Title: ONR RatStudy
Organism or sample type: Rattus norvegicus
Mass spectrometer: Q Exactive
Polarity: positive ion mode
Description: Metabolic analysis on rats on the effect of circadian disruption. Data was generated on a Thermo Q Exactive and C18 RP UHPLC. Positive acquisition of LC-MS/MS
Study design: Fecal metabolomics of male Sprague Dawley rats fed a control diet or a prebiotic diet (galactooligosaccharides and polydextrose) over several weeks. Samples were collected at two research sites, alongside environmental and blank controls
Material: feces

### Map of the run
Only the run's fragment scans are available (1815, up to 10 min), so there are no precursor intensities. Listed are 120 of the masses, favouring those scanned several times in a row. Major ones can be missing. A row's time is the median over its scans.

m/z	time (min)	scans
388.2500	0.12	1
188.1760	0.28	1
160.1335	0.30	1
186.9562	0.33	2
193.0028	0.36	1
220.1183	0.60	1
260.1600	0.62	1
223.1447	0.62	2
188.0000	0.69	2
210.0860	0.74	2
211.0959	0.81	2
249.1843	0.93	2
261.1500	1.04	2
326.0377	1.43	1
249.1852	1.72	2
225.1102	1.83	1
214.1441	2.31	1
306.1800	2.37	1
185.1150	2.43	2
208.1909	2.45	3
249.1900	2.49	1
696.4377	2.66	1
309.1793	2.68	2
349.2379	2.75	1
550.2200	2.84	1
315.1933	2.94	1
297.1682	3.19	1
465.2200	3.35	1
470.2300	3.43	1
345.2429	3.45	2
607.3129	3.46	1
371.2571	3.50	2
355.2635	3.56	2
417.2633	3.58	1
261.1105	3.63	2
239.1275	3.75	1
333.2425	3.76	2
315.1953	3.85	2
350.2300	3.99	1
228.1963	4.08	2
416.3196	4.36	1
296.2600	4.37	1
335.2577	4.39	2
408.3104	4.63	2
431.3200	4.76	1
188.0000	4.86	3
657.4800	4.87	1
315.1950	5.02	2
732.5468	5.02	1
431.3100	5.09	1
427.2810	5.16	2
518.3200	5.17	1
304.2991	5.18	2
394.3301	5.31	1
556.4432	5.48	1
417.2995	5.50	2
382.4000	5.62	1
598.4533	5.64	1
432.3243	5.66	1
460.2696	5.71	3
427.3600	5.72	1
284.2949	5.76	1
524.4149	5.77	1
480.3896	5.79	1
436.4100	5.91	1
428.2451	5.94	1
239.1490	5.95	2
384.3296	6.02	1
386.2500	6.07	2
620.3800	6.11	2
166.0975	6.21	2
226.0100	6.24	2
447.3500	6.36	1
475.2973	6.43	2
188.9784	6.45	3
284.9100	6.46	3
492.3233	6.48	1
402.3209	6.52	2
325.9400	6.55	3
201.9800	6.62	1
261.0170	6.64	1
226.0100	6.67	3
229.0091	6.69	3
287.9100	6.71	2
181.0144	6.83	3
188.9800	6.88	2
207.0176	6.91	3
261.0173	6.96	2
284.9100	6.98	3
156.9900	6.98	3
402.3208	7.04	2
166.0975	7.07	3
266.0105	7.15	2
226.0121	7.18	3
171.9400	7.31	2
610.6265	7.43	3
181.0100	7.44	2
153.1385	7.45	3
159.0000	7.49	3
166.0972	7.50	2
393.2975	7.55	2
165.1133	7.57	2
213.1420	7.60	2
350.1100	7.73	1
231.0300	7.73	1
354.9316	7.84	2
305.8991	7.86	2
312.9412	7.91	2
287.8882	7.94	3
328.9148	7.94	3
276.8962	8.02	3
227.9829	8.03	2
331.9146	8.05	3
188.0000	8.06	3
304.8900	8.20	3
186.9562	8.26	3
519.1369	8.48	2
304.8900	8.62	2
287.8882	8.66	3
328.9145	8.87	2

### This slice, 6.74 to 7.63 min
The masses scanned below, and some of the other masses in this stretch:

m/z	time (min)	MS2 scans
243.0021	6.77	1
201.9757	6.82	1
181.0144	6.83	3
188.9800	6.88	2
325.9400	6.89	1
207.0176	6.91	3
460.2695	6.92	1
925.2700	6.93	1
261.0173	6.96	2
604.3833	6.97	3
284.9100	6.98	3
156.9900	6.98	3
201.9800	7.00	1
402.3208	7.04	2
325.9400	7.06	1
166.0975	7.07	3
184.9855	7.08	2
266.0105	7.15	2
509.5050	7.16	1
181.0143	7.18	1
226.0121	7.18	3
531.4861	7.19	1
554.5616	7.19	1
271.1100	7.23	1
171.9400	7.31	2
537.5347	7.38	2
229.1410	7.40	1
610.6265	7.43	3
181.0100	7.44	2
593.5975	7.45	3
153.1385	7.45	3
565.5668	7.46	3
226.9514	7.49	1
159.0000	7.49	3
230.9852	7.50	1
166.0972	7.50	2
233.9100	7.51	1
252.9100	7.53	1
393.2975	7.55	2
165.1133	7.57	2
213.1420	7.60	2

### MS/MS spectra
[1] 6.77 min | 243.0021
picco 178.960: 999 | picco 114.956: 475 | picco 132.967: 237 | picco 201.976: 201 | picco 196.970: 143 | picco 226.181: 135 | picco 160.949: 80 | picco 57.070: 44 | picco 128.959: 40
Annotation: Likely inorganic or metal-containing ion. Confidence 0.80.

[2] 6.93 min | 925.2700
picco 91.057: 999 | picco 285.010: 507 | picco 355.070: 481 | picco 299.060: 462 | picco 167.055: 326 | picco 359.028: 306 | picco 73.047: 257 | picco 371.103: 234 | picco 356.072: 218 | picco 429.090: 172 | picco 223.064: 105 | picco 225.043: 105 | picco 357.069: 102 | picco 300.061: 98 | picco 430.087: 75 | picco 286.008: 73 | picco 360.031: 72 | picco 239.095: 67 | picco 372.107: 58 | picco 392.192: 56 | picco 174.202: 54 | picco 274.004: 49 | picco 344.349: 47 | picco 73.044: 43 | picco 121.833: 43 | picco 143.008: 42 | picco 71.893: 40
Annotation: Likely siloxane background ion. Confidence 0.95.

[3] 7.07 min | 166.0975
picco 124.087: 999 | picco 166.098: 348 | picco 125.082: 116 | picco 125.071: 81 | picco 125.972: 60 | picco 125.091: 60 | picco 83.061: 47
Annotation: Precursor loses C2H2O to 124.087. Fragment formulas: 125.071 C6H9N2O+, 124.087 C6H10N3+, 83.061 C4H7N2+. C8H12N3O+; most likely C8H11N3O as [M+H]+. No structure assigned. Confidence 0.87.
Candidates for C8H11N3O [M+H]+, with the chance of each: N-(2,5-dimethylpyrimidin-4-yl)acetamide, CC(=O)Nc1nc(C)ncc1C (in silico), p=9%; CC(=O)Nc1cnc(C)nc1C (in silico), p=4%; CC(=O)Nc1nc(C)cnc1C (in silico), p=4%; other, p=83%

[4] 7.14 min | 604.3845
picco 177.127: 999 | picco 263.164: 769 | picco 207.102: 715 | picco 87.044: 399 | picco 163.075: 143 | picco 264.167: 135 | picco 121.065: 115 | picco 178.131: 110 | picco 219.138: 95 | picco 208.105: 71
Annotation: Likely Cc1cc(CCC(=O)OCCOCCOCCOC(=O)CCc2cc(C)c(O)c(C(C)(C)C)c2)cc(C(C)(C)C)c1O (C34H50O8, [M+NH4]+). Confidence 0.85. Likely class: Benzene and substituted derivatives.
Candidates for C34H50O8 [M+NH4]+, with the chance of each: Cc1cc(CCC(=O)OCCOCCOCCOC(=O)CCc2cc(C)c(O)c(C(C)(C)C)c2)cc(C(C)(C)C)c1O, p=85%; other, p=15%

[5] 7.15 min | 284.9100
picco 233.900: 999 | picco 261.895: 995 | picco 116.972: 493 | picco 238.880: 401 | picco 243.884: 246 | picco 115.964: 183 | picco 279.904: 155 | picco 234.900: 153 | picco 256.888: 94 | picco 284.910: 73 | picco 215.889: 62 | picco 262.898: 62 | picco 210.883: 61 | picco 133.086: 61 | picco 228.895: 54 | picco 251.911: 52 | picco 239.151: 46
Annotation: Likely inorganic or metal-containing ion. Confidence 0.80.

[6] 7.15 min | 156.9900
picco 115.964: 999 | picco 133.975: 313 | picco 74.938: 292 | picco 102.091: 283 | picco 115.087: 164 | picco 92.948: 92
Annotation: Likely inorganic or metal-containing ion. A better scan would help confirm this. Confidence 0.69.

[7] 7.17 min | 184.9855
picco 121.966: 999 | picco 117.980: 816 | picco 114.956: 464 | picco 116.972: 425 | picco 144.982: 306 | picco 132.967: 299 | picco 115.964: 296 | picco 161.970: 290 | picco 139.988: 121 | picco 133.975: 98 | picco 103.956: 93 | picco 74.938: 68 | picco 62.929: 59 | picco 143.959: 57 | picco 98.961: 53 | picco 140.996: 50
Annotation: Likely inorganic or metal-containing ion. Confidence 0.80.

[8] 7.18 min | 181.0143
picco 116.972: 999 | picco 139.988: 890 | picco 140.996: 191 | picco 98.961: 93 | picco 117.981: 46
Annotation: Likely inorganic or metal-containing ion. Confidence 0.80.

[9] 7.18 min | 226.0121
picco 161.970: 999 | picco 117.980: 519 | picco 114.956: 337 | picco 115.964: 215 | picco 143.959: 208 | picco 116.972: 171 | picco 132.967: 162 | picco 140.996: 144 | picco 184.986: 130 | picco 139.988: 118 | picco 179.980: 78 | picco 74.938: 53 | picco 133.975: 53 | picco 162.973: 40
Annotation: Likely inorganic or metal-containing ion. Confidence 0.80.

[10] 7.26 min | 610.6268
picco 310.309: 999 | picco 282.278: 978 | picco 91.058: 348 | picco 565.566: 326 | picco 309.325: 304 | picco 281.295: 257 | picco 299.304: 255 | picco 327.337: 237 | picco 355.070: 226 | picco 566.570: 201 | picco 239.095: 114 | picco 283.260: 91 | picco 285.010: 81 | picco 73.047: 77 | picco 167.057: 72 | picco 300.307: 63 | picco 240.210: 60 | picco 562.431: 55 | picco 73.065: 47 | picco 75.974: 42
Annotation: Tentative composition C38H80N3O2+. Another ion of the same compound would help confirm this. Confidence 0.79.

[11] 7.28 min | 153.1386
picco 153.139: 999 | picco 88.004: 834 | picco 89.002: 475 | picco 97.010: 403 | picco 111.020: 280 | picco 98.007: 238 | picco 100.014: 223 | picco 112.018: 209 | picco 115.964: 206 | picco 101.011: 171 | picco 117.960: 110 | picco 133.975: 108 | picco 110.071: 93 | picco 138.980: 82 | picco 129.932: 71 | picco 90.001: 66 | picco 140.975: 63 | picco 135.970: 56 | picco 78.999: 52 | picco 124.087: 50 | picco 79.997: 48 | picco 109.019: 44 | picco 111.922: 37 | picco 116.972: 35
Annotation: Tentative composition C9H17N2+. A better scan would help confirm this. Much of the strong signal is not assigned to this ion.

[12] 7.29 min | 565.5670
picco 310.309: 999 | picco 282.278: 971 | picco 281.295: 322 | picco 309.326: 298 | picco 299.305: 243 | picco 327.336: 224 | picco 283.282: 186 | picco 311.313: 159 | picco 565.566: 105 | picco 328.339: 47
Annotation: Likely N-[2-(hexadecanoylamino)ethyl]octadecanamide, CCCCCCCCCCCCCCCCCC(=O)NCCNC(=O)CCCCCCCCCCCCCCC or a close isomer (C36H72N2O2, [M+H]+). Confidence 0.73. Likely class: Fatty Acyls.

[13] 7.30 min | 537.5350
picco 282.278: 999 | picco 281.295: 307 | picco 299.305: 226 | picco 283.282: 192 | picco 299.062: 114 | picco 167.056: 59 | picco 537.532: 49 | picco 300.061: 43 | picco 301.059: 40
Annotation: Fragment formulas: 282.278 C18H36NO+, 281.295 C18H37N2+. Likely N-[2-(hexadecanoylamino)ethyl]hexadecanamide, CCCCCCCCCCCCCCCC(=O)NCCNC(=O)CCCCCCCCCCCCCCC or a close isomer (C34H68N2O2, [M+H]+). Confidence 0.72.

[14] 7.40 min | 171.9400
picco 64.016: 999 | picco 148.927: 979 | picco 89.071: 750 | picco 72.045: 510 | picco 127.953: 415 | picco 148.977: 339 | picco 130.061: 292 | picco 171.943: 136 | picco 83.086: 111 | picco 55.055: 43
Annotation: Not annotated.

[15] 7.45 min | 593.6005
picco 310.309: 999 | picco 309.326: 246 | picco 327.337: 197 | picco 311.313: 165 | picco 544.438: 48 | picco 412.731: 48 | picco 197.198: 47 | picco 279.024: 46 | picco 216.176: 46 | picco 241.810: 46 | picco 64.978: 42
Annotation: Tentative composition C38H77N2O2+. The call may need more than this one scan. Confidence 0.58.
Candidates for C38H76N2O2 [M+H]+, with the chance of each: CCCCCCCCCCCCCCCCCC(=O)NCCNC(=O)CCCCCCCCCCCCCCCCC, p=36%; other, p=64%

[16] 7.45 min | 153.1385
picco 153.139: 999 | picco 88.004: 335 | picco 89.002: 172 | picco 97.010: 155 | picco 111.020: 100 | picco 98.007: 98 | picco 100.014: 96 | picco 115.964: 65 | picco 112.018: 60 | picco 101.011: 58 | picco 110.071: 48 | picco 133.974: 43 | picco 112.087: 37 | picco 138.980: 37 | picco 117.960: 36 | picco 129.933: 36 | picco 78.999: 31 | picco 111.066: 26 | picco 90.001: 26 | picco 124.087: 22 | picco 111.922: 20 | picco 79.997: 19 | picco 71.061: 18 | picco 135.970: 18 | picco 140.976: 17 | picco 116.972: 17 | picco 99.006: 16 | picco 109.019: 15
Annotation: Tentative composition C9H17N2+. A better scan would help confirm this.

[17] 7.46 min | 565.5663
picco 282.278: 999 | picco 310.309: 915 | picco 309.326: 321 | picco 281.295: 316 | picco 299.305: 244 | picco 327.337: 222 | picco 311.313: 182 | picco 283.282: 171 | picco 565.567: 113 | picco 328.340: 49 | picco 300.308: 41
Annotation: Likely N-[2-(hexadecanoylamino)ethyl]octadecanamide, CCCCCCCCCCCCCCCCCC(=O)NCCNC(=O)CCCCCCCCCCCCCCC or a close isomer (C36H72N2O2, [M+H]+). Confidence 0.73. Likely class: Fatty Acyls.

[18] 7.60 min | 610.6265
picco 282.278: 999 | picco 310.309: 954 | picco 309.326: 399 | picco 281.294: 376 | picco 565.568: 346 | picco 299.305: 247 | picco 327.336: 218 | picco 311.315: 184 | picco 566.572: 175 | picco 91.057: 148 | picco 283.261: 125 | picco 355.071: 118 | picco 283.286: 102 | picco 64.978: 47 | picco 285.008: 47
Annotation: Precursor loses C2H7N to 565.568. Candidate ion formulas, none certain: C38H80N3O2+, score 0.09.

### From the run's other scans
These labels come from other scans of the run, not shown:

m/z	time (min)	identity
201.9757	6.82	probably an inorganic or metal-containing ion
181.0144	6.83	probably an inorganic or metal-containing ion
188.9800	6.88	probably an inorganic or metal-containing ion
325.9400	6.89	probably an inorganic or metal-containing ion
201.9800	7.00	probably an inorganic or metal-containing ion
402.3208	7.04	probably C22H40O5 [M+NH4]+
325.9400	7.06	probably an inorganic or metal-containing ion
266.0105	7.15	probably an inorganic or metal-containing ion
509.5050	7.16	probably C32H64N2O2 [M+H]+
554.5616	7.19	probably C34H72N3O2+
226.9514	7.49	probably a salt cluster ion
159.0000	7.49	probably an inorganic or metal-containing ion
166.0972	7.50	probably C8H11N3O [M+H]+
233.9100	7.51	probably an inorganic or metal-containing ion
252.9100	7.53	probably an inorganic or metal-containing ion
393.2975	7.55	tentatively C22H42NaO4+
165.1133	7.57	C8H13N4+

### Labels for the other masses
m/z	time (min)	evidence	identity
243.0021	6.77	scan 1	probably an inorganic or metal-containing ion
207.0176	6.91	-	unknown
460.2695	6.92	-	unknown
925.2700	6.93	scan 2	probably a siloxane background ion
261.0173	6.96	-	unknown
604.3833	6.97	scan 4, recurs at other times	likely Cc1cc(CCC(=O)OCCOCCOCCOC(=O)CCc2cc(C)c(O)c(C(C)(C)C)c2)cc(C(C)(C)C)c1O, C34H50O8 [M+NH4]+, usually a lab contaminant (perhaps background, or a peak's tail)
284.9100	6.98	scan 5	probably an inorganic or metal-containing ion
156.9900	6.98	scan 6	probably an inorganic or metal-containing ion
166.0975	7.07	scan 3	probably C8H11N3O [M+H]+
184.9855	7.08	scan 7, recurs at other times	probably an inorganic or metal-containing ion (perhaps background, or a peak's tail)
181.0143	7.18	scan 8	probably an inorganic or metal-containing ion
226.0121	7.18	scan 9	probably an inorganic or metal-containing ion
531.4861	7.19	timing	probably [M+Na]+ of the molecule that gives 509.5050 (C32H64N2O2)
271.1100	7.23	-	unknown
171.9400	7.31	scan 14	unknown
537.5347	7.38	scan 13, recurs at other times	likely N-[2-(hexadecanoylamino)ethyl]hexadecanamide or an isomer, C34H68N2O2 [M+H]+, usually a lab contaminant (perhaps background, or a peak's tail)
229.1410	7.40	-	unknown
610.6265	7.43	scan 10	tentatively C38H80N3O2+
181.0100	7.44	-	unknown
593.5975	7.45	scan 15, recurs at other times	tentatively C38H77N2O2+ (perhaps background, or a peak's tail)
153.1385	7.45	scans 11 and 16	tentatively C9H17N2+ (the spectrum may be mixed)
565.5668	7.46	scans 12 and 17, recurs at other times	likely N-[2-(hexadecanoylamino)ethyl]octadecanamide or an isomer, C36H72N2O2 [M+H]+, usually a lab contaminant (perhaps background, or a peak's tail)
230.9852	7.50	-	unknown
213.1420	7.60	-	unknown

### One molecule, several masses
- At 7.16 min, 2 masses probably come from one molecule, C32H64N2O2: 509.5050 [M+H]+ and 531.4861 [M+Na]+.